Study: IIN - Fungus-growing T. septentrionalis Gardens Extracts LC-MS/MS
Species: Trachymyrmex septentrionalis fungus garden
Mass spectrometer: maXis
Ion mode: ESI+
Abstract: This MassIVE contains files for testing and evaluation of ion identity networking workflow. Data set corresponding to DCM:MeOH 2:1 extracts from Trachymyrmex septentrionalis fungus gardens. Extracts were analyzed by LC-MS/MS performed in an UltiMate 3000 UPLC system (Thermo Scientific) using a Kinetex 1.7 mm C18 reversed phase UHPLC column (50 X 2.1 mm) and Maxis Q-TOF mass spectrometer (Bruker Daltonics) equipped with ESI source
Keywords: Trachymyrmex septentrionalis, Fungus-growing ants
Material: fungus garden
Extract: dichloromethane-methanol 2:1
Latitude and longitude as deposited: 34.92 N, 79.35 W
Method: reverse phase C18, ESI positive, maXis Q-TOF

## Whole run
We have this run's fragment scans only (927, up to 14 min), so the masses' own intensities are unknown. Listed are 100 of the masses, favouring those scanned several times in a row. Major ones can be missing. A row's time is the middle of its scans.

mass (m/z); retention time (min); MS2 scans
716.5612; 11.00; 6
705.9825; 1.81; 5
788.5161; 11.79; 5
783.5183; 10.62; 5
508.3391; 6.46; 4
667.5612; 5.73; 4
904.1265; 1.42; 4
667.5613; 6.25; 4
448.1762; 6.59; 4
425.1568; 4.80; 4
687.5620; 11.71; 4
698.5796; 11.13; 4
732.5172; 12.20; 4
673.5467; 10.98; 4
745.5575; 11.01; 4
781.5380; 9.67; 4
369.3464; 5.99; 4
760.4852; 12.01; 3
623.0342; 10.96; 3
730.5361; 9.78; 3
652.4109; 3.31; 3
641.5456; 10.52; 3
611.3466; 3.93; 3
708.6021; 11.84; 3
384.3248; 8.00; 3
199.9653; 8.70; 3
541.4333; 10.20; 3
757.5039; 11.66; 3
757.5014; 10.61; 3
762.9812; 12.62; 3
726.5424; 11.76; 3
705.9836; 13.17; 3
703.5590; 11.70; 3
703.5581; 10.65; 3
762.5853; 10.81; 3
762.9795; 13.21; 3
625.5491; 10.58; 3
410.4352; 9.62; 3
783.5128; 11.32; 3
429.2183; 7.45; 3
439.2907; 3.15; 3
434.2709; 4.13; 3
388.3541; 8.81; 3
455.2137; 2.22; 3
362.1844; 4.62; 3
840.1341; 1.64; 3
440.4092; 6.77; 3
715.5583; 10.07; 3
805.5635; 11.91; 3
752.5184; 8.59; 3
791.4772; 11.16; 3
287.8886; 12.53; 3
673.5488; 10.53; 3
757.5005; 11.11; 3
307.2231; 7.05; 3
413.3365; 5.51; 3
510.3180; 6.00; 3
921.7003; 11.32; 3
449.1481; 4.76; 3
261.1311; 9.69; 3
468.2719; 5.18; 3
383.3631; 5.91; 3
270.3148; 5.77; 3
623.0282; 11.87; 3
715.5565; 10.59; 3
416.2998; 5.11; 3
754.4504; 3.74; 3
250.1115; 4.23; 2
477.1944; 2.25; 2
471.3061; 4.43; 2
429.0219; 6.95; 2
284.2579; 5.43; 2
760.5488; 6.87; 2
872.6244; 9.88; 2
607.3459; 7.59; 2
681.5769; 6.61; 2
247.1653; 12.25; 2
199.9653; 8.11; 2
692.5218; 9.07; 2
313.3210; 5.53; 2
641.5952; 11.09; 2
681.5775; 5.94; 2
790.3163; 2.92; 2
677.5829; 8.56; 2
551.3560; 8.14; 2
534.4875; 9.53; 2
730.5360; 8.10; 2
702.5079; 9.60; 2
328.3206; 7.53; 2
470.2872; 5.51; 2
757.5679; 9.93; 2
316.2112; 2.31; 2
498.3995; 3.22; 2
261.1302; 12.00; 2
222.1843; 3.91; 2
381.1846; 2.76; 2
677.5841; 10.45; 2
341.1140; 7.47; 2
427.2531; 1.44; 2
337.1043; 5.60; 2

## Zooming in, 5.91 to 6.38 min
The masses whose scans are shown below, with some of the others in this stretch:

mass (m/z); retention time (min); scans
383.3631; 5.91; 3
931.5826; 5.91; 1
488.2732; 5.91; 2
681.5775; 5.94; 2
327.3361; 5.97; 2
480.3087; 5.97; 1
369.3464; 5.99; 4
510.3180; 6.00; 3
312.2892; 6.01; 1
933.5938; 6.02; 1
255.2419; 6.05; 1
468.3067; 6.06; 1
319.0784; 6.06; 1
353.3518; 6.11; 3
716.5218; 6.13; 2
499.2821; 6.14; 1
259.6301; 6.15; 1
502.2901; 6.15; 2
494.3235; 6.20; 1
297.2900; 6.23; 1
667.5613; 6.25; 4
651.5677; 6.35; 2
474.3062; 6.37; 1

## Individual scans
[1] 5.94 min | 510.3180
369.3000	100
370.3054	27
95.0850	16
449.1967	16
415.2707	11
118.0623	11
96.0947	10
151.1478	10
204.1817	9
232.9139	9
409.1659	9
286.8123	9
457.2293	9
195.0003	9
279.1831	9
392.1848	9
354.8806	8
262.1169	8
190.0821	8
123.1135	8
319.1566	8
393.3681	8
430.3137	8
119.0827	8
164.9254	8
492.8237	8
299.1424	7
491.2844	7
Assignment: Tentative composition C24H49NO8P+.
Annotated peaks: 95.0850 = C7H11+; 151.1478 = C11H19+; 369.3000 = C22H41O4+ (C2H8NO4P lost)

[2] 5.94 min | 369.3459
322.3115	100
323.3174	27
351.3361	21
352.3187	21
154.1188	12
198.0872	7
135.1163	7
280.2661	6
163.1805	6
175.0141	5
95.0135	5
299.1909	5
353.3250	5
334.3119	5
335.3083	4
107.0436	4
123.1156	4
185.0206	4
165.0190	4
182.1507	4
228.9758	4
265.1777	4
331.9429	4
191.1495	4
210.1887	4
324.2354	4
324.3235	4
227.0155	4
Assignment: Tentative composition C22H45N2O2+.
Annotated peaks: 95.0135 = C5H3O2+; 123.1156 = C9H15+; 135.1163 = C10H15+; 322.3115 = C21H40NO+ (CH5NO lost); 334.3119 = C22H40NO+ (H2O + NH3 lost); 335.3083 = C21H39N2O+; 351.3361 = C22H43N2O+ (H2O lost); 352.3187 = C22H42NO2+ (NH3 lost)

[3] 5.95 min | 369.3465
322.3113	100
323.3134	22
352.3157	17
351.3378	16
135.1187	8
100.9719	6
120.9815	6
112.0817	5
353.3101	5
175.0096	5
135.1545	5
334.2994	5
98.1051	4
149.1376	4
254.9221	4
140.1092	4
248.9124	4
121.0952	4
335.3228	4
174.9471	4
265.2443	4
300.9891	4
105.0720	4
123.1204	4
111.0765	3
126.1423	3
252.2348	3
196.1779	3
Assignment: Composition C22H45N2O2+; not identified further.
Annotated peaks: 322.3113 = C21H40NO+ (CH5NO lost); 351.3378 = C22H43N2O+ (H2O lost)

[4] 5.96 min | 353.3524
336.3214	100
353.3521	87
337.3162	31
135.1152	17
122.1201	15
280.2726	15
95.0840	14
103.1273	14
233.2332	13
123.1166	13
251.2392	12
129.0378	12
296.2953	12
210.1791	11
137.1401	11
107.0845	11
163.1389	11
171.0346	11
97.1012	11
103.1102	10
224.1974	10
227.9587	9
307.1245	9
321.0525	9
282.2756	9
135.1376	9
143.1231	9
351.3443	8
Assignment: Tentative composition C22H45N2O+.

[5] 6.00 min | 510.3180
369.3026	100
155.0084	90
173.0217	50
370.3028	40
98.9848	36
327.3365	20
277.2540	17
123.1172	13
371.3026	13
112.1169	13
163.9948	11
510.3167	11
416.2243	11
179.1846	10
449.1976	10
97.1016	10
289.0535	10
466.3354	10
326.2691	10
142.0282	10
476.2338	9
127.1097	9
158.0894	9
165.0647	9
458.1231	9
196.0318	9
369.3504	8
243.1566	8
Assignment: Tentative composition C24H49NO8P+. Likely class: Glycerophospholipids.
Annotated peaks: 97.1016 = C7H13+; 98.9848 = H4O4P+; 123.1172 = C9H15+; 277.2540 = C19H33O+; 326.2691 = C19H36NO3+ (C5H13O5P lost); 369.3026 = C22H41O4+ (C2H8NO4P lost); 510.3167 = C24H49NO8P+ (precursor)

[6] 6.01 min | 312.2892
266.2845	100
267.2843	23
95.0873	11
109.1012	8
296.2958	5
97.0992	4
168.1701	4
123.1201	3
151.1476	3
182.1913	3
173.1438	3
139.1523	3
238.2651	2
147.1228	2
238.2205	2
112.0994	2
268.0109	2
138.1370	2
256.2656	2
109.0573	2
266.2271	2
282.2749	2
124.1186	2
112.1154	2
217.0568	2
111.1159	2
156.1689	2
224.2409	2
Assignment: Neutral losses: CH2O2 to 266.2845. Tentative formulas, best first: C19H38NO2+ 0.81. The first would be C19H37NO2 as [M+H]+. Under C19H38NO2+: assigned product ions: 266.2845 C18H36N+, 109.1012 C8H13+.

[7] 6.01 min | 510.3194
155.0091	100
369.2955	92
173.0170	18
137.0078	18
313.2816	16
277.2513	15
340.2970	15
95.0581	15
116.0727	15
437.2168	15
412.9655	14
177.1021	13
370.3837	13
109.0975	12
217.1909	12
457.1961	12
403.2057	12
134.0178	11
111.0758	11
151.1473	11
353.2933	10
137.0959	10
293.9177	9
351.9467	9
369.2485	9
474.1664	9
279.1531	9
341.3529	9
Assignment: Tentative composition C24H49NO8P+. A better scan would help confirm this.

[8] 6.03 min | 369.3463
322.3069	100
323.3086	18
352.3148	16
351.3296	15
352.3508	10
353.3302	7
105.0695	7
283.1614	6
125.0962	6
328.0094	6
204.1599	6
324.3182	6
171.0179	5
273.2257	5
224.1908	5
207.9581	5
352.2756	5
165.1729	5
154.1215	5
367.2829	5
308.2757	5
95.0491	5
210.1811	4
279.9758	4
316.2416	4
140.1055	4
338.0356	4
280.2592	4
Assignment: Likely formula C22H44N2O2 ([M+H]+, ion C22H45N2O2+). Some main peaks are unassigned, so the spectrum may be mixed.

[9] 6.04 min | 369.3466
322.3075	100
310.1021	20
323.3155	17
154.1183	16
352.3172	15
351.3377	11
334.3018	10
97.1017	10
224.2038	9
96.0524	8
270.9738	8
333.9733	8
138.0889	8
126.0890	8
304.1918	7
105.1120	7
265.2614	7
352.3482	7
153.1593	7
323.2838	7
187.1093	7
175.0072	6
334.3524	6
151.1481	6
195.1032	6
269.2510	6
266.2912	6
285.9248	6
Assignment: Tentative composition C22H45N2O2+.
Annotated peaks: 97.1017 = C7H13+; 151.1481 = C11H19+; 265.2614 = C17H33N2+ (C5H12O2 lost); 322.3075 = C21H40NO+ (CH5NO lost); 351.3377 = C22H43N2O+ (H2O lost)

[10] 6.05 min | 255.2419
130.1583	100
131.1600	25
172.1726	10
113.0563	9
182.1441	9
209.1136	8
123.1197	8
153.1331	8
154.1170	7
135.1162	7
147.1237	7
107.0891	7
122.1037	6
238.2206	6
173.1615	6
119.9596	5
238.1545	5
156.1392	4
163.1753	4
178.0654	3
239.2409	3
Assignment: Fragments with one fitting formula: 130.1583 C8H20N+.

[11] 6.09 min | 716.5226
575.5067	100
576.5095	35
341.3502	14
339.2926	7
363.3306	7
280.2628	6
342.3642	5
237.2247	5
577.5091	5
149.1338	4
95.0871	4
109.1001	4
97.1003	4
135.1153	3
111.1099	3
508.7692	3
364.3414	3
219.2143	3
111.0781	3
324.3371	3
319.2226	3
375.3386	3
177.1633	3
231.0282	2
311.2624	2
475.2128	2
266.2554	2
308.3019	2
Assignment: phosphatidylethanolamine; PE 34:2; C39H74NO8P; [M+H]+.
Annotated peaks: 149.1338 = C11H17+; 280.2628 = C18H34NO+; 575.5067 = C37H67O4+ (C2H8NO4P lost)

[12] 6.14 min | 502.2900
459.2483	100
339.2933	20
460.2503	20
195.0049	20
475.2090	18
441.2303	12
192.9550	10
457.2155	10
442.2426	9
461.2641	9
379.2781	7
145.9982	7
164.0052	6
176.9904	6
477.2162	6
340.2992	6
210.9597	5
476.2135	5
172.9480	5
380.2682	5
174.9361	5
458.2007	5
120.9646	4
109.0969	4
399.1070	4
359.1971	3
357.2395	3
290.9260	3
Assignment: Likely formula C23H46NO7P ([M+Na]+, ion C23H46NNaO7P+). Likely class: Glycerophospholipids.
Annotated peaks: 145.9982 = C2H6NNaO3P+; 459.2483 = C21H41NaO7P+ (C2H5N lost)

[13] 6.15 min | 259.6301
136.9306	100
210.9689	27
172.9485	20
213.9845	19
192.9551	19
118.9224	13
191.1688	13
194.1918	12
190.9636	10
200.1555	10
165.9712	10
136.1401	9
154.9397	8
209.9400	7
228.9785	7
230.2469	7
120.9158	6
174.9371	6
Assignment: Likely inorganic or metal-containing ion.

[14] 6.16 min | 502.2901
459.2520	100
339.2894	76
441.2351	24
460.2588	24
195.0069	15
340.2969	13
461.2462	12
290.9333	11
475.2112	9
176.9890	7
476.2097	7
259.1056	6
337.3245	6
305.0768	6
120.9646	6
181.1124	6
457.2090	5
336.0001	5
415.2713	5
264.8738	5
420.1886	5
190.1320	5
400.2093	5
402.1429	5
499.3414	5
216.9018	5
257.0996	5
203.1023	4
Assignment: Composition C23H46NNaO7P+; not identified further. Likely class: Glycerophospholipids.
Annotated peaks: 259.1056 = C10H21NaO4P+; 305.0768 = C10H19NaO7P+ (C13H27N lost); 441.2351 = C21H39NaO6P+ (C2H7NO lost)

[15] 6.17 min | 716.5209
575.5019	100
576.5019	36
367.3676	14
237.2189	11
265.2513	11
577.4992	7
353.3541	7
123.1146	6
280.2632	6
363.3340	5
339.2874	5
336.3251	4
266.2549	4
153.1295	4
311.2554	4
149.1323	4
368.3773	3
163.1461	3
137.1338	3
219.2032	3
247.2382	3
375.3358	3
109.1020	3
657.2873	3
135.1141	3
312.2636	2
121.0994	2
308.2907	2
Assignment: Level 3: PE 34:2 | C39H74NO8P | [M+H]+. Sum composition; the individual chains are not resolved.
Annotated peaks: 265.2513 = C18H33O+; 280.2632 = C18H34NO+; 336.3251 = C22H42NO+; 339.2874 = C21H39O3+; 575.5019 = C37H67O4+ (C2H8NO4P lost)

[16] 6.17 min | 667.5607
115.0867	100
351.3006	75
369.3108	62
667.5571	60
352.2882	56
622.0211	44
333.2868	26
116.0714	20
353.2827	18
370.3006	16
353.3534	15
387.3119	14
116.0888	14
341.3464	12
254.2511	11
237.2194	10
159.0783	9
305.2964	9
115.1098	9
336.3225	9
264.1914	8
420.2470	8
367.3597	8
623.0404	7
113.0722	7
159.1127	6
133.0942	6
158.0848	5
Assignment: Likely formula C39H74N2O6 ([M+H]+, ion C39H75N2O6+). Likely class: Carboxylic acids and derivatives.
Annotated peaks: 113.0722 = C5H9N2O+; 115.0867 = C5H11N2O+; 116.0714 = C5H10NO2+; 159.1127 = C7H15N2O2+; 237.2194 = C16H29O+; 305.2964 = C20H37N2+; 351.3006 = C21H39N2O2+; 353.3534 = C22H45N2O+; 367.3597 = C24H47O2+; 369.3108 = C21H41N2O3+; 387.3119 = C22H43O5+; 667.5571 = C39H75N2O6+ (precursor)

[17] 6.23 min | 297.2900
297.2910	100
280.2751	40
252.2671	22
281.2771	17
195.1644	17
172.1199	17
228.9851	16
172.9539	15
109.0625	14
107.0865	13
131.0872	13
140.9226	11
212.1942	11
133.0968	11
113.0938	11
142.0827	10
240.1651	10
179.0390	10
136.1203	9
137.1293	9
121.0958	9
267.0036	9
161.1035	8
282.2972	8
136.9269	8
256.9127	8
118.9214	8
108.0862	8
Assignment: Neutral losses: CH3NO to 252.2671.

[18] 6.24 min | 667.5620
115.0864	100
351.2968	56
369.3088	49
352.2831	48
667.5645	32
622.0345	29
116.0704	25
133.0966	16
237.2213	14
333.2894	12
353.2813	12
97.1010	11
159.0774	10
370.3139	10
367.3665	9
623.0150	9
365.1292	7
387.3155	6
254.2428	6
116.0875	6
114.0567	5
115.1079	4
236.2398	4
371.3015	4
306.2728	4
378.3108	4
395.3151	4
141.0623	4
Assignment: Likely formula C39H74N2O6 ([M+H]+, ion C39H75N2O6+). Likely class: Carboxylic acids and derivatives.
Annotated peaks: 97.1010 = C7H13+; 115.0864 = C5H11N2O+; 116.0704 = C5H10NO2+; 133.0966 = C5H13N2O2+; 159.0774 = C6H11N2O3+; 237.2213 = C16H29O+; 333.2894 = C21H37N2O+; 352.2831 = C21H38NO3+; 367.3665 = C23H47N2O+; 369.3088 = C21H41N2O3+; 667.5645 = C39H75N2O6+ (precursor)

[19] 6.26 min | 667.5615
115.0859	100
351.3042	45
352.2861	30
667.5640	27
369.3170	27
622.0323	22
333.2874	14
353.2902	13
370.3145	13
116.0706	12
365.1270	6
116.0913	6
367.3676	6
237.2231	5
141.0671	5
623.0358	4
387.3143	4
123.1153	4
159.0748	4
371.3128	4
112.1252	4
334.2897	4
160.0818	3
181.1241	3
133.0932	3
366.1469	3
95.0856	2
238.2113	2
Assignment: Likely formula C39H74N2O6 ([M+H]+, ion C39H75N2O6+). Likely class: Carboxylic acids and derivatives.
Annotated peaks: 115.0859 = C5H11N2O+; 116.0706 = C5H10NO2+; 141.0671 = C6H9N2O2+; 237.2231 = C16H29O+; 351.3042 = C26H39+; 352.2861 = C21H38NO3+; 367.3676 = C23H47N2O+; 667.5640 = C39H75N2O6+ (precursor)

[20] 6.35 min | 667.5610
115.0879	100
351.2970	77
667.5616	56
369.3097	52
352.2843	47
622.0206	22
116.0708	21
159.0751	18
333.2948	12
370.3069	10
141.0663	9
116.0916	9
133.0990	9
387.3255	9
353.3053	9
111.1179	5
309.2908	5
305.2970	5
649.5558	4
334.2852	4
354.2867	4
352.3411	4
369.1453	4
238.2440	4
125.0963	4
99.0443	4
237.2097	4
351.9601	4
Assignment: Likely formula C39H74N2O6 ([M+H]+, ion C39H75N2O6+).
Annotated peaks: 111.1179 = C8H15+; 115.0879 = C5H11N2O+; 116.0708 = C5H10NO2+; 141.0663 = C6H9N2O2+; 159.0751 = C6H11N2O3+; 305.2970 = C20H37N2+; 309.2908 = C19H37N2O+; 352.2843 = C21H38NO3+; 353.3053 = C22H41O3+; 369.3097 = C21H41N2O3+; 649.5558 = C39H73N2O5+ (H2O lost); 667.5616 = C39H75N2O6+ (precursor)

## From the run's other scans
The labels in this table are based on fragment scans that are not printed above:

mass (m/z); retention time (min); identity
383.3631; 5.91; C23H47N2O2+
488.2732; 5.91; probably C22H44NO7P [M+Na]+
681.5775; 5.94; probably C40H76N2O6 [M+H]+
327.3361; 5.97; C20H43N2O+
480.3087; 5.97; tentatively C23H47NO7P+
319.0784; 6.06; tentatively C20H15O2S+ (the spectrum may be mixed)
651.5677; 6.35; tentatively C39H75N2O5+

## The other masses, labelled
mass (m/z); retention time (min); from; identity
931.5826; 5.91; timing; probably [2M+H]+ of the molecule that gives 488.2732 (C22H44NO7P)
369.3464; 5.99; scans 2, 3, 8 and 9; probably C22H44N2O2 [M+H]+ (the spectrum may be mixed)
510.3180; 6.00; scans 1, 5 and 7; tentatively C24H49NO8P+
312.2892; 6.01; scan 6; unknown
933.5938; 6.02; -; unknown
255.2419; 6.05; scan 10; unknown
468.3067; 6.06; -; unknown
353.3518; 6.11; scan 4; tentatively C22H45N2O+
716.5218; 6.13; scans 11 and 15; PE 34:2, C39H74NO8P [M+H]+
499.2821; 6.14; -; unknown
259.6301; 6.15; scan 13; probably an inorganic or metal-containing ion
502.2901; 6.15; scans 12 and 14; probably C23H46NO7P [M+Na]+
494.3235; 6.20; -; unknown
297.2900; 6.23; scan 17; unknown
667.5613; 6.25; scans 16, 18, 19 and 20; probably C39H74N2O6 [M+H]+
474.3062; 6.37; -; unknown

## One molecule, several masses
- At 5.91 min, 2 masses probably come from one molecule, C22H44NO7P: 488.2732 [M+Na]+ and 931.5826 [2M+H]+.